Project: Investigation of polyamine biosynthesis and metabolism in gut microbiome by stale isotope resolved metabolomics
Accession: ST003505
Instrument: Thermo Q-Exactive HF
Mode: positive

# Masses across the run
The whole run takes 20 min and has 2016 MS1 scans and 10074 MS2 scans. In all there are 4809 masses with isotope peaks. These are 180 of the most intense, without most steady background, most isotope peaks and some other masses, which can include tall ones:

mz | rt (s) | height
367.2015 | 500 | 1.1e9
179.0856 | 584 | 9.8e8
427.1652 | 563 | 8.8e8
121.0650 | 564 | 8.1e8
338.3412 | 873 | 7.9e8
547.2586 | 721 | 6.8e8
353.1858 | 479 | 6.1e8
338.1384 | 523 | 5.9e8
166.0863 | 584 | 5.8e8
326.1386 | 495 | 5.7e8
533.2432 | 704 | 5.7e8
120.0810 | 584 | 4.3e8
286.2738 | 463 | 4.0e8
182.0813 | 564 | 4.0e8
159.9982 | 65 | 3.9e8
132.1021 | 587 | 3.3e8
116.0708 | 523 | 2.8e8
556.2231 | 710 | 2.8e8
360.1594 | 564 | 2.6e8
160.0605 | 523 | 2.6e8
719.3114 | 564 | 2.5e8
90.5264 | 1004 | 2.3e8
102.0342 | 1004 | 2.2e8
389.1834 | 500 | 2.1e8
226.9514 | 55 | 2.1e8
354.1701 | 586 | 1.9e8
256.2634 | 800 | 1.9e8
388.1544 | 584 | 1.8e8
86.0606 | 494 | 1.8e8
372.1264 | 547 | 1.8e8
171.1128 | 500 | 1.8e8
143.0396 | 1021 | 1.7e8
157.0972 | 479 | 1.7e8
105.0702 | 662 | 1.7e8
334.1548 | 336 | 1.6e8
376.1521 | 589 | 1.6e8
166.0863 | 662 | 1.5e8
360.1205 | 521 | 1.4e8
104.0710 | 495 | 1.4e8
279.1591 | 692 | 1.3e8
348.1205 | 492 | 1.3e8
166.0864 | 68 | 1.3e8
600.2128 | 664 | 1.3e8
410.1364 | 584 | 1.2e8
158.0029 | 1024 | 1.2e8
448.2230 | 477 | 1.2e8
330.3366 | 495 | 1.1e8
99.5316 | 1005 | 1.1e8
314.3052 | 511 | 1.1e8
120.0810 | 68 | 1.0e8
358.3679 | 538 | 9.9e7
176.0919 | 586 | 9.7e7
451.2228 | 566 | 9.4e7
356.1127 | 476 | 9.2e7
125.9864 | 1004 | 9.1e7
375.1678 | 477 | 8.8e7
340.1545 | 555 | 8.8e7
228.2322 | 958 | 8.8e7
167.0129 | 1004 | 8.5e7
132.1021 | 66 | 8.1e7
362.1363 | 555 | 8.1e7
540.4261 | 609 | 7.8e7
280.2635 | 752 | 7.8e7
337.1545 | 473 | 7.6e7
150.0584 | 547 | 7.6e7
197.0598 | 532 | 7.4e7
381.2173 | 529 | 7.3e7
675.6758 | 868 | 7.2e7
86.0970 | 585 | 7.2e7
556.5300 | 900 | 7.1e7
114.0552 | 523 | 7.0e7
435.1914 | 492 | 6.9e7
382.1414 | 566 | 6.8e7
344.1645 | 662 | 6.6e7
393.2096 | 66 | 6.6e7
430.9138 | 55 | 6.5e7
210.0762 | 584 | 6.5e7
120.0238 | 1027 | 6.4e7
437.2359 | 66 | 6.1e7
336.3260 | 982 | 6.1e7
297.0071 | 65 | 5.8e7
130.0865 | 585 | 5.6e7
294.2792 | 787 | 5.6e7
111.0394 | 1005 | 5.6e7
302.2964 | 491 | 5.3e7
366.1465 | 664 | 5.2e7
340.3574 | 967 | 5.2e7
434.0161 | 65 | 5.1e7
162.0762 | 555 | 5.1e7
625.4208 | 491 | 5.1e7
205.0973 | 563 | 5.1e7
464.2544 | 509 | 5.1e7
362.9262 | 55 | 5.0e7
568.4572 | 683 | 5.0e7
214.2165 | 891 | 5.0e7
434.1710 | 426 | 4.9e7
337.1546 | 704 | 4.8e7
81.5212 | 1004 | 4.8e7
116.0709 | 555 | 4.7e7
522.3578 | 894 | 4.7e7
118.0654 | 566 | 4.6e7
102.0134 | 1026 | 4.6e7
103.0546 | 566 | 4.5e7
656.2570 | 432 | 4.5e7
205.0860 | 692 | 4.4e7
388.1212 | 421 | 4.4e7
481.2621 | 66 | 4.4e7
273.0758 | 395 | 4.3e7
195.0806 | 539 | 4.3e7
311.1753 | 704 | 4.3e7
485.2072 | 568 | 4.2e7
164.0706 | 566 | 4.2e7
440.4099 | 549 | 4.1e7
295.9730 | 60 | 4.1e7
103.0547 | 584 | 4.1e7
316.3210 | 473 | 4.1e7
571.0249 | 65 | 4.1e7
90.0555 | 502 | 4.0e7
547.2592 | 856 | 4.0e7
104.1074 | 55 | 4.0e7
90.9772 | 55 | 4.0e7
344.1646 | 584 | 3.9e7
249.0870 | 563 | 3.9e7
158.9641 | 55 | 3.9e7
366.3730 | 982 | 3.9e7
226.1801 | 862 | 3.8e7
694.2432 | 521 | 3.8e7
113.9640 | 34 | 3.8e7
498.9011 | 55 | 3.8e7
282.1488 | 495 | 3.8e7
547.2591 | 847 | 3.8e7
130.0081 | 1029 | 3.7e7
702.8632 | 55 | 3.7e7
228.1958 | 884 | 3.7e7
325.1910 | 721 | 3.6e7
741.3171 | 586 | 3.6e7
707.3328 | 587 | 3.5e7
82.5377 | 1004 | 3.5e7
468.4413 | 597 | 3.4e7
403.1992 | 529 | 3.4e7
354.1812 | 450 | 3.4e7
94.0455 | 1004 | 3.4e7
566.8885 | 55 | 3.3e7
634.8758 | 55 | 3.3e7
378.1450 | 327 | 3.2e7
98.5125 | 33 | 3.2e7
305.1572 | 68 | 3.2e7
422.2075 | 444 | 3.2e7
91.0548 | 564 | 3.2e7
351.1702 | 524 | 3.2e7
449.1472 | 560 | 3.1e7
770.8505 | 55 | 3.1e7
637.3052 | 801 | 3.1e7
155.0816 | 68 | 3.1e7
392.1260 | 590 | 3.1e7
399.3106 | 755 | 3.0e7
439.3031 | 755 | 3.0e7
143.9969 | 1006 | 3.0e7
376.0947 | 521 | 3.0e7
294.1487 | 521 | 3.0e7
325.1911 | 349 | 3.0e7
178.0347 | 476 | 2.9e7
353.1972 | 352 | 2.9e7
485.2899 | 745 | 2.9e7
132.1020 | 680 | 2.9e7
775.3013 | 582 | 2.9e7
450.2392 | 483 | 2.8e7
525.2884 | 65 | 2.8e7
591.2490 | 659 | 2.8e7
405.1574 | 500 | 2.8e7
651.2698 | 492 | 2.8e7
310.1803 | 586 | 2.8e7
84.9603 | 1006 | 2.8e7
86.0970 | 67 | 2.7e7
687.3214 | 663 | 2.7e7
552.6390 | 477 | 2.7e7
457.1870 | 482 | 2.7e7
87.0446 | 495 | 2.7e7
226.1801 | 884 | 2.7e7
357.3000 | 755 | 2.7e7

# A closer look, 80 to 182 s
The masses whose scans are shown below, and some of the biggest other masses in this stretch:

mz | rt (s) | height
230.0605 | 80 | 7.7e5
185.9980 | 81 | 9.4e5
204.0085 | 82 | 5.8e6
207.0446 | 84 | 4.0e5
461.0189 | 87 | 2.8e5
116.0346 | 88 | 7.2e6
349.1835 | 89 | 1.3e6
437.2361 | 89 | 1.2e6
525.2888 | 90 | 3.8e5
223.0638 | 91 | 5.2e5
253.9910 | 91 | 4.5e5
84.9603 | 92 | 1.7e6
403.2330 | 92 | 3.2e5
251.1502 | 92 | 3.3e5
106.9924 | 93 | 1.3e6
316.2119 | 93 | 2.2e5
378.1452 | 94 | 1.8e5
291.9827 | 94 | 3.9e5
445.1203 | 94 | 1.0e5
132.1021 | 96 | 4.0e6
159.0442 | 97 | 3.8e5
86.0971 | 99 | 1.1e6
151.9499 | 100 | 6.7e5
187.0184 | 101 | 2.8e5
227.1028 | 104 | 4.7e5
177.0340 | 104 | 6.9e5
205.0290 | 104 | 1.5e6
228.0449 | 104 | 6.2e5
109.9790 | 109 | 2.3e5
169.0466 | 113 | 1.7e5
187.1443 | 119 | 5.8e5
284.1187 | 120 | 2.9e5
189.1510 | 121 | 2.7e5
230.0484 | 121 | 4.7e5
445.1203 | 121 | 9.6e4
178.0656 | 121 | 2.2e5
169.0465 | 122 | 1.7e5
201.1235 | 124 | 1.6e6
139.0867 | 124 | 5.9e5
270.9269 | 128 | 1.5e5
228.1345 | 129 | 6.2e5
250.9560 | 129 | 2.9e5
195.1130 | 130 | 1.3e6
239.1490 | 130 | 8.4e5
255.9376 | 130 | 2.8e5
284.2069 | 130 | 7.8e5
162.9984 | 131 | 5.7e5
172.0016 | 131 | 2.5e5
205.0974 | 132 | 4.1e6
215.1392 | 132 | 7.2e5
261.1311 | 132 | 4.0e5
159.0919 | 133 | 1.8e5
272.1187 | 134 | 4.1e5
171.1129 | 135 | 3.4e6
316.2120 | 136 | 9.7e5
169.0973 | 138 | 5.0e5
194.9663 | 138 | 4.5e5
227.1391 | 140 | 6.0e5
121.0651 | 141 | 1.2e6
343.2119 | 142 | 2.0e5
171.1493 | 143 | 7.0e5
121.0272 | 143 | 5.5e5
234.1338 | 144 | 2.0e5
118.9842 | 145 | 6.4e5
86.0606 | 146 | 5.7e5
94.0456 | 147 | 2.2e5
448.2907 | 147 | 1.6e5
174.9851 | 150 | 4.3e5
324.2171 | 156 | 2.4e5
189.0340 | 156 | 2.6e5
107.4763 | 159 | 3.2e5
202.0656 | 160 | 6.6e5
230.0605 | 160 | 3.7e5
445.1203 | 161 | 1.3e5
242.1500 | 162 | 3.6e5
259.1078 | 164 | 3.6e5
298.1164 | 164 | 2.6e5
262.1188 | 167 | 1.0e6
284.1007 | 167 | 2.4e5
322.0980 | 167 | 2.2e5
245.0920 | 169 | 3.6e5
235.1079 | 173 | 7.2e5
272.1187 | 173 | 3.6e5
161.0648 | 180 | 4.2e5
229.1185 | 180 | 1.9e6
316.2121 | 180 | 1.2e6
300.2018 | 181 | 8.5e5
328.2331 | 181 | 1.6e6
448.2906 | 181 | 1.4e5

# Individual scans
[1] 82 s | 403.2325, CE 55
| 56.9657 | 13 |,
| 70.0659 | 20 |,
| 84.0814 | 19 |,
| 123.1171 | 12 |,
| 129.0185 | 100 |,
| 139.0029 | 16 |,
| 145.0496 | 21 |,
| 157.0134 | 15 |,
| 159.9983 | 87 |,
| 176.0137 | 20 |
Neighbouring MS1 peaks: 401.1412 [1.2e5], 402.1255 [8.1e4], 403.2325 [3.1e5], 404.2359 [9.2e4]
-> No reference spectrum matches. Formula: undetermined. By mass alone: 123.1171 C9H15+, 84.0814 C5H10N+, 70.0659 C4H8N+.

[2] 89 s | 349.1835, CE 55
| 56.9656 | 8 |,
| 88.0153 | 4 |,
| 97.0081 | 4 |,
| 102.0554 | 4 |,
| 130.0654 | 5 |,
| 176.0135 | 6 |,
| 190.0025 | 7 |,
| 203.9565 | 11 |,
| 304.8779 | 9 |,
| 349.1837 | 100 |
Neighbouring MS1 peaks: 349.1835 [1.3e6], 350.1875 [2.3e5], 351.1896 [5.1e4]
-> Tentative composition C14H30NaO8+. This ion alone may not settle the call.

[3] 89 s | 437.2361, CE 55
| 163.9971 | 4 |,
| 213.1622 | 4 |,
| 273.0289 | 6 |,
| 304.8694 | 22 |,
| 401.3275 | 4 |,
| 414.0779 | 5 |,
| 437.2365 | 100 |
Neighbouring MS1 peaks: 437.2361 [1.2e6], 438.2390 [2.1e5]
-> Tentative composition C18H38NaO10+. This ion alone may not settle the call.

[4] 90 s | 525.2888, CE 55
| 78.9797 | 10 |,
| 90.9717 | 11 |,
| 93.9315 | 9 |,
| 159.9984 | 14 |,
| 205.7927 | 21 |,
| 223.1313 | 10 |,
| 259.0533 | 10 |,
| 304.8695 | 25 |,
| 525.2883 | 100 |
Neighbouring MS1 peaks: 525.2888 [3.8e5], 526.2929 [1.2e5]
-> Tentative composition C22H46NaO12+. This ion alone may not settle the call.

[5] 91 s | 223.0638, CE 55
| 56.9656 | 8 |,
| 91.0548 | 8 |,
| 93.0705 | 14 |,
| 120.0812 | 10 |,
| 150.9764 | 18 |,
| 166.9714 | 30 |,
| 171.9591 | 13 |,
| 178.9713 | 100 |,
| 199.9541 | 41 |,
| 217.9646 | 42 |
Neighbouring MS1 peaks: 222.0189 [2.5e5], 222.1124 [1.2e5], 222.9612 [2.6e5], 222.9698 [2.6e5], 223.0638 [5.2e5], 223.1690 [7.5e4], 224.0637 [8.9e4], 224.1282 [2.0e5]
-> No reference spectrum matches. Formula: undetermined. By mass alone: 120.0812 C8H10N+, 93.0705 C7H9+, 91.0548 C7H7+. The spectrum may be mixed.

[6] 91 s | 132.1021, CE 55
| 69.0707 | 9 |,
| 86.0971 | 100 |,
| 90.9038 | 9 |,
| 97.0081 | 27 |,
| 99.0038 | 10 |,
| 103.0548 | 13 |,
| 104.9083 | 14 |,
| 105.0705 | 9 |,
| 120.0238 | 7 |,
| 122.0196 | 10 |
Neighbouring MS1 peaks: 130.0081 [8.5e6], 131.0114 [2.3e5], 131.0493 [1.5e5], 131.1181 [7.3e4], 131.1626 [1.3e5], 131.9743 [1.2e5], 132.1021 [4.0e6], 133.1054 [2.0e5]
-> Ion C6H14NO2+, likely [M+H]+ of C6H13NO2; structure open.
Annotated peaks: 86.0971 C5H12N+ loss of CH2O2 | 69.0707 C5H9+ loss of CH5NO2
Structure candidates for C6H13NO2 [M+H]+, most likely first: Leucine, CC(C)CC(N)C(=O)O, p=0.13 | Norleucine, CCCCC(N)C(=O)O, p=0.04 | Isoleucine, CCC(C)C(N)C(=O)O, p=0.03 | other, p=0.80

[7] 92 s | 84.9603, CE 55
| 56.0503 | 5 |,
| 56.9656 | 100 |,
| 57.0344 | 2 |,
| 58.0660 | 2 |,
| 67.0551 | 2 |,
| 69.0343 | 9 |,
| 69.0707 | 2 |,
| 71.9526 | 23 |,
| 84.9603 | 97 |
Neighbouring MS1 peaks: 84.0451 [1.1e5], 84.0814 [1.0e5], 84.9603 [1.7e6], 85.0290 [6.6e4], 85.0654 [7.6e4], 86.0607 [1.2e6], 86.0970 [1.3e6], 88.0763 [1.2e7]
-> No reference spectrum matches. Formula: undetermined. Losses from the precursor: CO to 56.9656.

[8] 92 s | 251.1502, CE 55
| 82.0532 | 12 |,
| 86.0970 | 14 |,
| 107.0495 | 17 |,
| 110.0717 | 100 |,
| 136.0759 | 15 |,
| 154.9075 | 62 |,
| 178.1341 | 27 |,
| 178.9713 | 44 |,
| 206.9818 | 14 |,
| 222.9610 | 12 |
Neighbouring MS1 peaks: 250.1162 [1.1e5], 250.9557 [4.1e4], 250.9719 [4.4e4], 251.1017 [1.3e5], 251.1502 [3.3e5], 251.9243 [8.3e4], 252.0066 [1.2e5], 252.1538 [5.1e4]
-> Ion C12H19N4O2+, likely [M+H]+ of C12H18N4O2; structure open.
Annotated peaks: 178.1341 C10H16N3+ loss of C2H3NO2 | 136.0759 C8H10NO+ loss of C4H9N3O | 110.0717 C5H8N3+ loss of C7H11NO2 | 107.0495 C7H7O+ loss of C5H12N4O | 86.0970 C5H12N+ loss of C7H7N3O2
Structure candidates for C12H18N4O2 [M+H]+, most likely first: Cyclo(histidyl-leucyl), CC(C)CC1NC(=O)C(Cc2cnc[nH]2)NC1=O, p=0.13 | other, p=0.87

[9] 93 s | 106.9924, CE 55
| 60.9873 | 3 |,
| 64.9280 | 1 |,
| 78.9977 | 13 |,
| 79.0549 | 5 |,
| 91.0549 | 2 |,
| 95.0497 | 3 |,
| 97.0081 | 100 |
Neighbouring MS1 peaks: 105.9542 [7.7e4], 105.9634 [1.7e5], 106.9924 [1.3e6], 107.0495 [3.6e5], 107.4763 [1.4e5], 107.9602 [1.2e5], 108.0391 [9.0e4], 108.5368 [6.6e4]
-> Likely aluminium adduct ion: AlCH4O4+.

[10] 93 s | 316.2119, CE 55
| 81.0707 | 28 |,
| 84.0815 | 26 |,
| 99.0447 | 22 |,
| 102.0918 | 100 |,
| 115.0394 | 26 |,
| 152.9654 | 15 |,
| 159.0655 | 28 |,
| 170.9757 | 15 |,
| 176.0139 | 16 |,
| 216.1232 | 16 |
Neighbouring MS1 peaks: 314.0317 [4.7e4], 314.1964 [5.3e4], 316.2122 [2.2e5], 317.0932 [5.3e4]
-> Tentatively COC(=O)CCC(=O)OCCN1C(C)(C)CC(O)CC1(C)C or a related isomer (C16H29NO5, [M+H]+).
Annotated peaks: 216.1232 C10H18NO4+ loss of C6H12O | 159.0655 C7H11O4+ loss of C9H19NO | 115.0394 C5H7O3+ | 102.0918 C5H12NO+ | 99.0447 C5H7O2+ | 84.0815 C5H10N+ | 81.0707 C6H9+
Structure candidates for C16H29NO5 [M+H]+, most likely first: COC(=O)CCC(=O)OCCN1C(C)(C)CC(O)CC1(C)C, p=0.40 | C=C(CC(=O)OC)OOCCN1C(C)(C)CC(O)CC1(C)C, p=0.10 | other, p=0.50

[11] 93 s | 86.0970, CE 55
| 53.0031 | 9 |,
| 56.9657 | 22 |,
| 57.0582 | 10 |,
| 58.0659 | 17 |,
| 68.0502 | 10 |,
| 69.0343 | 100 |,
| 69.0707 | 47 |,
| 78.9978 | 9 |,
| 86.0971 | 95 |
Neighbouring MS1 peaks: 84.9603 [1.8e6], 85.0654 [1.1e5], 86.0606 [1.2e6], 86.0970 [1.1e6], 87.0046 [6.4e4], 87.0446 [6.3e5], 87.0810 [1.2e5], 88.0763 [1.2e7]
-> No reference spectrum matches. Formula: undetermined. Losses from the precursor: NH3 to 69.0707. By mass alone: 69.0707 C5H9+. The spectrum may be mixed.

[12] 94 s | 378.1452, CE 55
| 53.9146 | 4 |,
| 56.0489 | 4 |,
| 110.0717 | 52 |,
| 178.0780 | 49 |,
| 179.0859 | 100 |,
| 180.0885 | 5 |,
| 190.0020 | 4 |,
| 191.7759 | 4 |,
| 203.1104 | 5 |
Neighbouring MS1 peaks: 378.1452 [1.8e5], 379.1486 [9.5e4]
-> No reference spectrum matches. Formula: undetermined. By mass alone: 110.0717 C5H8N3+.

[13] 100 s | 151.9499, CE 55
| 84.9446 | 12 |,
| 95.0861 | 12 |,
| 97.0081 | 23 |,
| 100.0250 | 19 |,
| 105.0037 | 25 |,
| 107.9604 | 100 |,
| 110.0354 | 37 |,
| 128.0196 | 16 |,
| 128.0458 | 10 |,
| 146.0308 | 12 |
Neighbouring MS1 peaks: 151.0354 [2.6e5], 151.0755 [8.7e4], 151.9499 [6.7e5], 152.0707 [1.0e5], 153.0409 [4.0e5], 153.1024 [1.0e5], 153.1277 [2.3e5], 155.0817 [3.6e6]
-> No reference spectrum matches. Formula: undetermined. Losses from the precursor: CO2 to 107.9604.

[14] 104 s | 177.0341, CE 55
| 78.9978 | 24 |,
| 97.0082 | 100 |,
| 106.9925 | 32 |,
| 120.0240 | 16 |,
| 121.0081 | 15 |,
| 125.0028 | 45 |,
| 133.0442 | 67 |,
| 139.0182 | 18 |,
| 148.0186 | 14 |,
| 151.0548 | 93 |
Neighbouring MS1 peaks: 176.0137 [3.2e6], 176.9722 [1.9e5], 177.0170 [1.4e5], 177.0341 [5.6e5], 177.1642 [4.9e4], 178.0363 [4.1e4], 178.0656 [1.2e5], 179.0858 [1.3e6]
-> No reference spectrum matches. Formula: undetermined. Losses from the precursor: CO2 to 133.0442.

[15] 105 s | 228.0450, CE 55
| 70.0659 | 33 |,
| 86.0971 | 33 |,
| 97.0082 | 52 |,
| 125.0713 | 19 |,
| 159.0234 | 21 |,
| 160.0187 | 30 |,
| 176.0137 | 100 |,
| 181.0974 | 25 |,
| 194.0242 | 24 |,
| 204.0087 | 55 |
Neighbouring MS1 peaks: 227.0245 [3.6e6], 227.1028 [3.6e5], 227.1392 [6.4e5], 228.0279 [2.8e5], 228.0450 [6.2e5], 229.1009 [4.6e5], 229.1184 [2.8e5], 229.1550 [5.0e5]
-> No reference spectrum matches. Formula: undetermined. By mass alone: 125.0713 C6H9N2O+, 70.0659 C4H8N+. The spectrum may be mixed.

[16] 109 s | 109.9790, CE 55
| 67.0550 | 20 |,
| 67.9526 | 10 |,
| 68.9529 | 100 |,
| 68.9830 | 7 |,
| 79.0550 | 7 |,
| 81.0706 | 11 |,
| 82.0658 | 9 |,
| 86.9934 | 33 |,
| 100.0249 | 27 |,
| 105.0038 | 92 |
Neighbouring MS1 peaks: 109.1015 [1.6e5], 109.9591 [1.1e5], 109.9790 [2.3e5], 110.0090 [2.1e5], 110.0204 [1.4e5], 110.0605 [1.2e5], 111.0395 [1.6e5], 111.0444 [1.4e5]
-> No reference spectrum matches. Formula: undetermined. The spectrum may be mixed.

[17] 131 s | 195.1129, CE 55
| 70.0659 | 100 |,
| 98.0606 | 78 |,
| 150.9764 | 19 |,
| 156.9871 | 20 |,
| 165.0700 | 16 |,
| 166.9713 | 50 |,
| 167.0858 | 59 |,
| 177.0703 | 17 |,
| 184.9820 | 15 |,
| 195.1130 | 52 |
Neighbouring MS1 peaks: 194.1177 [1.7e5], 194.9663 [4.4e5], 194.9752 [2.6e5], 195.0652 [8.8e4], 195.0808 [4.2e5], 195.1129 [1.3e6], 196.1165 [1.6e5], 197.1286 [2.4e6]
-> Ion formula C10H15N2O2+; adduct and structure open. The spectrum may be mixed.

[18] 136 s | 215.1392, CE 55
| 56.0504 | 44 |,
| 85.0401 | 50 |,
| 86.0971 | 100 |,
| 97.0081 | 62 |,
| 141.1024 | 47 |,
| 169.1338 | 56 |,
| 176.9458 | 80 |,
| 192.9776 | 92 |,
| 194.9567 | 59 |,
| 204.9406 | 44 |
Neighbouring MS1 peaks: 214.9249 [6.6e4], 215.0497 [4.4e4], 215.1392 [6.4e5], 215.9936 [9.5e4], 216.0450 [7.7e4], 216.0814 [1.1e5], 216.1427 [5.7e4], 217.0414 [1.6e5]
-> Tentative composition C10H19N2O3+. Much of the strong signal is not assigned to this ion.

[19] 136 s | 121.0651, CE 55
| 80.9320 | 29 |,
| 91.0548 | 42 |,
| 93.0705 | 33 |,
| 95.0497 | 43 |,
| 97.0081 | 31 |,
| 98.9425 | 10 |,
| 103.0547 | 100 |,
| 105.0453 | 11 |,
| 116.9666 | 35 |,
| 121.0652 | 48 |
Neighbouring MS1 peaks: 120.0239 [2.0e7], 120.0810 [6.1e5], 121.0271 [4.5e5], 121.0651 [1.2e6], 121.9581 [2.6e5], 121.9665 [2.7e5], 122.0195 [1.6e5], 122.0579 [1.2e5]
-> Ion formula C8H9O+; adduct and structure open. Likely class: Benzene and substituted derivatives.
Annotated peaks: 121.0652 C8H9O+ precursor | 103.0547 C8H7+ loss of H2O | 95.0497 C6H7O+ loss of C2H2 | 93.0705 C7H9+ loss of CO | 91.0548 C7H7+ loss of CH2O

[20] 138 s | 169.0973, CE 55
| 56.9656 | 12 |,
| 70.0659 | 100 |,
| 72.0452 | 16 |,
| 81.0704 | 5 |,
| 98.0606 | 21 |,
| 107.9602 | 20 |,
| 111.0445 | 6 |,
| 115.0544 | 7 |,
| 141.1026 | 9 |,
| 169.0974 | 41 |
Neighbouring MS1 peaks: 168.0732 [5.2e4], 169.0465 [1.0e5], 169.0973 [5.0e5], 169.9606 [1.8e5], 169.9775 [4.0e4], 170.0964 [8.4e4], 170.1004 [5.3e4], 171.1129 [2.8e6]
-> Ion C8H13N2O2+, likely [M+H]+ of C8H12N2O2; structure open.
Annotated peaks: 169.0974 C8H13N2O2+ precursor | 141.1026 C7H13N2O+ loss of CO | 111.0445 C6H7O2+ loss of C2H6N2 | 98.0606 C5H8NO+ loss of C3H5NO | 81.0704 C6H9+ loss of C2H4N2O2 | 72.0452 C3H6NO+ loss of C5H7NO | 70.0659 C4H8N+ loss of C4H5NO2
Structure candidates for C8H12N2O2 [M+H]+, most likely first: Cyclo(-Ala-Pro), CC1N=C(O)C2CCCN2C1=O, p=0.49 | 3-methyl-6-prop-1-en-2-ylpiperazine-2,5-dione, C=C(C)C1NC(=O)C(C)NC1=O, p=0.09 | 3-cyclopropyl-6-methylpiperazine-2,5-dione, CC1NC(=O)C(C2CC2)NC1=O, p=0.06 | 3-methyl-6-prop-2-enylpiperazine-2,5-dione, C=CCC1NC(=O)C(C)NC1=O, p=0.03 | other, p=0.33

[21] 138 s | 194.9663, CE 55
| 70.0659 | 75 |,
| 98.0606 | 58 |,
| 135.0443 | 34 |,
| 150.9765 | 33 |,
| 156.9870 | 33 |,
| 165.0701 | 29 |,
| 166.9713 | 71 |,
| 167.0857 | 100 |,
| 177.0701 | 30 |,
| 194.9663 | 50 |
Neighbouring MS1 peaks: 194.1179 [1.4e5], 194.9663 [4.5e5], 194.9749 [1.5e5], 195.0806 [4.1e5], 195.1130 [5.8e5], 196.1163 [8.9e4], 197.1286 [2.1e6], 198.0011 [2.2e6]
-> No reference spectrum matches. Formula: undetermined. Losses from the precursor: CO to 166.9713, CO2 to 150.9765. The spectrum may be mixed.

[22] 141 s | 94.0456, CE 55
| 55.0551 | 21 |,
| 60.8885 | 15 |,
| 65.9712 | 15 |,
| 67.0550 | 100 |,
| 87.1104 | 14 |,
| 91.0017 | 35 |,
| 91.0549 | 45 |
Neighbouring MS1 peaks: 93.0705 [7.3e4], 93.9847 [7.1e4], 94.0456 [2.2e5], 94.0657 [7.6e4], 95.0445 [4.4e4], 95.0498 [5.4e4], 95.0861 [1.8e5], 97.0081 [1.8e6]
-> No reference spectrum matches. Formula: undetermined.

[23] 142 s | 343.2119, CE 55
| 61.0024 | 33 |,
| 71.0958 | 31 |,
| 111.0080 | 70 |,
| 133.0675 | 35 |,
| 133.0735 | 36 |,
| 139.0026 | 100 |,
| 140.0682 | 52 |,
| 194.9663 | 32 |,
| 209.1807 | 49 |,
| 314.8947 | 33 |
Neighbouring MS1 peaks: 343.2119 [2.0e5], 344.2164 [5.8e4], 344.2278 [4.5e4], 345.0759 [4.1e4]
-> Tentative composition C18H31O6+. Much of the strong signal is not assigned to this ion.

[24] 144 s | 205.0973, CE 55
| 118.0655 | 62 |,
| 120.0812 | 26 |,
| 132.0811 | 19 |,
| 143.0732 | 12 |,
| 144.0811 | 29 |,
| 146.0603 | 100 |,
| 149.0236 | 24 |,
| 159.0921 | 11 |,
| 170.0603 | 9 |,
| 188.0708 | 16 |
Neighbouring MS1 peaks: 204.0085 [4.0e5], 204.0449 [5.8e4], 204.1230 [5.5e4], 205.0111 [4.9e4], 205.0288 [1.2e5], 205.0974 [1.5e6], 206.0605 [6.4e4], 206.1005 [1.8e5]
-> C11H12N2O2, [M+H]+: Tryptophan or an isomer (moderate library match). NC(Cc1c[nH]c2ccccc12)C(=O)O.
Annotated peaks: 188.0708 C11H10NO2+ loss of NH3 | 170.0603 C11H8NO+ loss of H2O + NH3 | 159.0921 C10H11N2+ loss of CH2O2 | 146.0603 C9H8NO+ loss of C2H5NO | 144.0811 C10H10N+ loss of CH3NO2 | 143.0732 C10H9N+• | 132.0811 C9H10N+ loss of C2H3NO2 | 118.0655 C8H8N+ loss of C3H5NO2

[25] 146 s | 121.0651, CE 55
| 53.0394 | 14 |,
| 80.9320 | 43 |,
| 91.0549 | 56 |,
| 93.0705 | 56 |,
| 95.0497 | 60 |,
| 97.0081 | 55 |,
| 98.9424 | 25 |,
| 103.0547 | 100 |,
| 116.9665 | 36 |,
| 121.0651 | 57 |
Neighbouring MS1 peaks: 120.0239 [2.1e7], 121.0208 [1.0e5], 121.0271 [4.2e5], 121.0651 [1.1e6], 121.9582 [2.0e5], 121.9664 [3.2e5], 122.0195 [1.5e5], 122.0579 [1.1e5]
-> Ion formula C8H9O+; adduct and structure open.
Annotated peaks: 121.0651 C8H9O+ precursor | 103.0547 C8H7+ loss of H2O | 95.0497 C6H7O+ loss of C2H2 | 93.0705 C7H9+ loss of CO | 91.0549 C7H7+ loss of CH2O | 53.0394 C4H5+ loss of C4H4O

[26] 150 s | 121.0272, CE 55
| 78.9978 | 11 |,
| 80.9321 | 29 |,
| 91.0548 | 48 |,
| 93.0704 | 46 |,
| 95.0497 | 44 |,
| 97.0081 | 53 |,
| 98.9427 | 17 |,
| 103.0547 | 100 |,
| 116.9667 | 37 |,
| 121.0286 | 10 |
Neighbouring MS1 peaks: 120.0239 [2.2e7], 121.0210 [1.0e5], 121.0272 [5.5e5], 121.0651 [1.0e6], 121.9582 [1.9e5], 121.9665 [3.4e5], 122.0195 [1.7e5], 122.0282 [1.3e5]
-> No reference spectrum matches. Formula: undetermined. The spectrum may be mixed.

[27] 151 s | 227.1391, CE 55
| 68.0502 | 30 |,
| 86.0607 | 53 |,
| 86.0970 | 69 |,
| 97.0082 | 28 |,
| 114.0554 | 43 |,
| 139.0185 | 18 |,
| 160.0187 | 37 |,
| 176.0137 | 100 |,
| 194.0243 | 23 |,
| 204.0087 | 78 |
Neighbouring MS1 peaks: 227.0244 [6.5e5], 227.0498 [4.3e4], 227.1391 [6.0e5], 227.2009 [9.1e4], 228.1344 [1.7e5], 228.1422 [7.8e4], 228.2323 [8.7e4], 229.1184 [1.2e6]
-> Ion C11H19N2O3+, likely [M+H]+ of C11H18N2O3; structure open. Much of the strong signal is not assigned to this ion. The spectrum may be mixed.

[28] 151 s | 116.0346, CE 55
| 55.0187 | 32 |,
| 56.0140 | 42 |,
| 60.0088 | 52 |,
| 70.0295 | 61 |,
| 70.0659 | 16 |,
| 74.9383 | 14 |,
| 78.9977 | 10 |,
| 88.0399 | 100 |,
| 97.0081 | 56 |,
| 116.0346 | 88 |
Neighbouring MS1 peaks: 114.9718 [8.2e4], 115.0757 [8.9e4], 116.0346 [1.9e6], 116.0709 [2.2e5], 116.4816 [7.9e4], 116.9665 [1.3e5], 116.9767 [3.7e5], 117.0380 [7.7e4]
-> Ion C4H6NO3+, likely [M+H]+ of C4H5NO3; structure open.
Annotated peaks: 116.0346 C4H6NO3+ precursor | 88.0399 C3H6NO2+ loss of CO | 70.0295 C3H4NO+ loss of CH2O2 | 60.0088 CH2NO2+ loss of C3H4O | 56.0140 C2H2NO+ loss of C2H4O2 | 55.0187 C3H3O+ loss of CH3NO2
Structure candidates for C4H5NO3 [M+H]+, most likely first: N-Hydroxysuccinimide, O=C1CCC(=O)N1O, p=0.27 | other, p=0.73

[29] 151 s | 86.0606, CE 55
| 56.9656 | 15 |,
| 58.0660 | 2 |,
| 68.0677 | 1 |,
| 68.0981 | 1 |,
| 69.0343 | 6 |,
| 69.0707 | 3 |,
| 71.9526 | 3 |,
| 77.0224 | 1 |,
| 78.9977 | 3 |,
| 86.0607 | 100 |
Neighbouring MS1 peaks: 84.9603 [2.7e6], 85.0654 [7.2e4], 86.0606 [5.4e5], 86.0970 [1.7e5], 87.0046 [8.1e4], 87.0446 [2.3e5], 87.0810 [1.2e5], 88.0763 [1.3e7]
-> Ion C4H8NO+, likely [M+H]+ of C4H7NO; structure open.

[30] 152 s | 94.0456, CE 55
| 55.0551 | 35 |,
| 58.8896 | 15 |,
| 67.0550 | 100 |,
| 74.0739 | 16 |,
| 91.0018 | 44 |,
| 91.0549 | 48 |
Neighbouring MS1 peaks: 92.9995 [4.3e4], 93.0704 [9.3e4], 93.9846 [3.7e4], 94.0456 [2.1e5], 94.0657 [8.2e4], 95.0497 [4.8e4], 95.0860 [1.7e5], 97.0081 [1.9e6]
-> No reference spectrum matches. Formula: undetermined.

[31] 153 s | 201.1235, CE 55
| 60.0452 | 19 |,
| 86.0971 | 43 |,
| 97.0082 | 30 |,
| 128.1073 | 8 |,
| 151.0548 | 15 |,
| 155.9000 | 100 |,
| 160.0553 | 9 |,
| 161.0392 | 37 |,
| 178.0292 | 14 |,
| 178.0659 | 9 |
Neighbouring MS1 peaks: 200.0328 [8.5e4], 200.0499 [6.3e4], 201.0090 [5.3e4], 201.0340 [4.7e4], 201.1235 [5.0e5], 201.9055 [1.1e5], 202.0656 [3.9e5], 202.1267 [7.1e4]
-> Ion C9H17N2O3+, likely [M+H]+ of C9H16N2O3; structure open. Much of the strong signal is not assigned to this ion.

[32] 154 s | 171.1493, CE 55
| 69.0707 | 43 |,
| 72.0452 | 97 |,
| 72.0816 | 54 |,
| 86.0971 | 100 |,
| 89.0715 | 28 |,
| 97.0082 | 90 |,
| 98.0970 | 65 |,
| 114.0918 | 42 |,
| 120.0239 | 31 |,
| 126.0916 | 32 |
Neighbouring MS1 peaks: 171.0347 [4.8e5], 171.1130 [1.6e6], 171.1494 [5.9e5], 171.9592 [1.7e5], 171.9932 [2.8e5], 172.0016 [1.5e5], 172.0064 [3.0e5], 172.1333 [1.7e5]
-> Tentative composition C9H19N2O+. The spectrum may be mixed.
Annotated peaks: 126.0916 C7H12NO+ loss of C2H7N | 114.0918 C6H12NO+ loss of C3H7N | 98.0970 C6H12N+ loss of C3H7NO | 89.0715 C3H9N2O+ loss of C6H10 | 86.0971 C5H12N+ loss of C4H7NO | 72.0816 C4H10N+ loss of C5H9NO | 72.0452 C3H6NO+ loss of C6H13N | 69.0707 C5H9+ loss of C4H10N2O

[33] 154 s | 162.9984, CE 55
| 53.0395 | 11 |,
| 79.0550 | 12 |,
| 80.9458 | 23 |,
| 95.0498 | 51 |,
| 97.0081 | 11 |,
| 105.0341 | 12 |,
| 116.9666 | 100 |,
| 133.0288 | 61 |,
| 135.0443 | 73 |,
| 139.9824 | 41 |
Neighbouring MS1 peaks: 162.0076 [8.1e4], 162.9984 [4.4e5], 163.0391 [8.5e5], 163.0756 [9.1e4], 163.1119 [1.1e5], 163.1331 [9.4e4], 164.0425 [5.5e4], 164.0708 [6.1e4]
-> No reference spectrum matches. Formula: undetermined. The spectrum may be mixed.

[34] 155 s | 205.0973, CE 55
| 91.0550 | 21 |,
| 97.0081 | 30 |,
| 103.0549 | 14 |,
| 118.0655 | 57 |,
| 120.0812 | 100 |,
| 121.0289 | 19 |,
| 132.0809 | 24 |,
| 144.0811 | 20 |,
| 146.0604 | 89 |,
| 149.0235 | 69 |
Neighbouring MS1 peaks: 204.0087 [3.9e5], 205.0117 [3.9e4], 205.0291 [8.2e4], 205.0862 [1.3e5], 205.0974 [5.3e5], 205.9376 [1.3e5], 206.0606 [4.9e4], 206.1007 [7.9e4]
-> Ion C11H13N2O2+, likely [M+H]+ of C11H12N2O2; structure open.
Annotated peaks: 146.0604 C9H8NO+ loss of C2H5NO | 144.0811 C10H10N+ loss of CH3NO2 | 132.0809 C9H10N+ loss of C2H3NO2 | 121.0289 C7H5O2+ loss of C4H8N2 | 120.0812 C8H10N+ loss of C3H3NO2 | 118.0655 C8H8N+ loss of C3H5NO2 | 103.0549 C8H7+ loss of C3H6N2O2 | 91.0550 C7H7+ loss of C4H6N2O2

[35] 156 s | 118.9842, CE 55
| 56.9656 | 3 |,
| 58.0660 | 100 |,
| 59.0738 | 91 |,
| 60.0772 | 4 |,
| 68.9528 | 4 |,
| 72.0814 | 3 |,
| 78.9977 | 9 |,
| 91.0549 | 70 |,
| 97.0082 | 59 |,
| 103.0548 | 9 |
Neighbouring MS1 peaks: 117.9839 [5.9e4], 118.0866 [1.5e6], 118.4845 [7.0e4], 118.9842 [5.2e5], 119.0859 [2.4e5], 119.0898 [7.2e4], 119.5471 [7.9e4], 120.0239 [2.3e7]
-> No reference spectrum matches. Formula: undetermined.

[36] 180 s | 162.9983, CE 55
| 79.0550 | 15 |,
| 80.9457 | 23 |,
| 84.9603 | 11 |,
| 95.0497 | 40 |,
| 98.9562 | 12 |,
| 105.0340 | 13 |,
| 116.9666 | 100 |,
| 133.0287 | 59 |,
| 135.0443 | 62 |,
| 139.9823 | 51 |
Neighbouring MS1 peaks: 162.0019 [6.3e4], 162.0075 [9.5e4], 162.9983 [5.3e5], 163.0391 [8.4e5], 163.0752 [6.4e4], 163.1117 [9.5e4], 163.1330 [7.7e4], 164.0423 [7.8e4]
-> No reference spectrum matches. Formula: undetermined. The spectrum may be mixed.

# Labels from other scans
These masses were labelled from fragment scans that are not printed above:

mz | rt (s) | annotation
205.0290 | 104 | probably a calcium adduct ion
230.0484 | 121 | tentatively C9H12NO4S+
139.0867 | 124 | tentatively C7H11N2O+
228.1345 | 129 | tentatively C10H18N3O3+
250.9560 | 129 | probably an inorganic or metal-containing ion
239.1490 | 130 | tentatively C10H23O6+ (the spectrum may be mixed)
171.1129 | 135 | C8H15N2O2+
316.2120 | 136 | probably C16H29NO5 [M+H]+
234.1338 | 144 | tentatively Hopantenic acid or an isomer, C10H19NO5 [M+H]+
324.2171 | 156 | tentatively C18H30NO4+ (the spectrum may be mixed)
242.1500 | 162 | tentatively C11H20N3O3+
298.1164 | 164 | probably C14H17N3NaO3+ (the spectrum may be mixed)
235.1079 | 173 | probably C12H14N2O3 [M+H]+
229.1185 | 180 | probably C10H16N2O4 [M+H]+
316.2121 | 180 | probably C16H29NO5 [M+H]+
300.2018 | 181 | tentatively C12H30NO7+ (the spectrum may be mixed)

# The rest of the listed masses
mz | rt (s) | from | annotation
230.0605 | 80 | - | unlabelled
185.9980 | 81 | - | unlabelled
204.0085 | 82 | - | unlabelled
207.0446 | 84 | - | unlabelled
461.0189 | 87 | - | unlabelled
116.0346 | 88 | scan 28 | probably C4H5NO3 [M+H]+
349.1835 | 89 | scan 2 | tentatively C14H30NaO8+
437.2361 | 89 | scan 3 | tentatively C18H38NaO10+
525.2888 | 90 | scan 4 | tentatively C22H46NaO12+
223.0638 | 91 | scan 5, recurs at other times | unlabelled (perhaps background, or a peak's tail)
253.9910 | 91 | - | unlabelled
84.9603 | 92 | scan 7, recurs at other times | unlabelled (perhaps background, or a peak's tail)
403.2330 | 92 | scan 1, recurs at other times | unlabelled (perhaps background, or a peak's tail)
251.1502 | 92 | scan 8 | probably C12H18N4O2 [M+H]+
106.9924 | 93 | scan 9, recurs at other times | probably an aluminium adduct ion (perhaps background, or a peak's tail)
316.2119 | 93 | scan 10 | tentatively COC(=O)CCC(=O)OCCN1C(C)(C)CC(O)CC1(C)C or an isomer, C16H29NO5 [M+H]+, usually a lab contaminant
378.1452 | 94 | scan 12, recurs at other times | unlabelled (perhaps background, or a peak's tail)
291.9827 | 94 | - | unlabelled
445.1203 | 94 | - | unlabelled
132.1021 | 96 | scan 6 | probably C6H13NO2 [M+H]+
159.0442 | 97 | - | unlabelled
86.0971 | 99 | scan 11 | unlabelled
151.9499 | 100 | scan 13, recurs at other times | unlabelled (perhaps background, or a peak's tail)
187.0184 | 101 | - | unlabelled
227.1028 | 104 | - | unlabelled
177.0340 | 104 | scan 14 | unlabelled
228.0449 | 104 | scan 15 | unlabelled
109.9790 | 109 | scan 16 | unlabelled
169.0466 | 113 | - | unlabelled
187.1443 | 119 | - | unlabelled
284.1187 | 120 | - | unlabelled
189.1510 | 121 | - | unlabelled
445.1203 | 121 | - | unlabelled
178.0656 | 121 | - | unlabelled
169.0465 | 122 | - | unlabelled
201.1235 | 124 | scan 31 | probably C9H16N2O3 [M+H]+ (the spectrum may be mixed)
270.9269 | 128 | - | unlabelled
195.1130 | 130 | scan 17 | probably C10H15N2O2+ (the spectrum may be mixed)
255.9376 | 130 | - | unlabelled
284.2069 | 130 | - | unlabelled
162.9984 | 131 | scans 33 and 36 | unlabelled
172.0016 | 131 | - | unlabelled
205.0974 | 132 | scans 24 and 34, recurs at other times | tentatively Tryptophan or an isomer, C11H12N2O2 [M+H]+ (perhaps background, or a peak's tail)
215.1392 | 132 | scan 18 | tentatively C10H19N2O3+ (the spectrum may be mixed)
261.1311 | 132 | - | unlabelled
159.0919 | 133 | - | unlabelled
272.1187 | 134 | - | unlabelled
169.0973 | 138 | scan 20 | probably C8H12N2O2 [M+H]+
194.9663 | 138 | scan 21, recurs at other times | unlabelled (perhaps background, or a peak's tail)
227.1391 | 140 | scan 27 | probably C11H18N2O3 [M+H]+ (the spectrum may be mixed)
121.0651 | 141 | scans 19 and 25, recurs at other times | C8H9O+ (perhaps background, or a peak's tail)
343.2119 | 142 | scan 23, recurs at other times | tentatively C18H31O6+ (the spectrum may be mixed) (perhaps background, or a peak's tail)
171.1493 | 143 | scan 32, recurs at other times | tentatively C9H19N2O+ (the spectrum may be mixed) (perhaps background, or a peak's tail)
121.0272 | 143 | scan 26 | unlabelled
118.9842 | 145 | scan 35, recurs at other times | unlabelled (perhaps background, or a peak's tail)
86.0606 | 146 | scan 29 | probably C4H7NO [M+H]+
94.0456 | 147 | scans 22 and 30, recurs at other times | unlabelled (perhaps background, or a peak's tail)
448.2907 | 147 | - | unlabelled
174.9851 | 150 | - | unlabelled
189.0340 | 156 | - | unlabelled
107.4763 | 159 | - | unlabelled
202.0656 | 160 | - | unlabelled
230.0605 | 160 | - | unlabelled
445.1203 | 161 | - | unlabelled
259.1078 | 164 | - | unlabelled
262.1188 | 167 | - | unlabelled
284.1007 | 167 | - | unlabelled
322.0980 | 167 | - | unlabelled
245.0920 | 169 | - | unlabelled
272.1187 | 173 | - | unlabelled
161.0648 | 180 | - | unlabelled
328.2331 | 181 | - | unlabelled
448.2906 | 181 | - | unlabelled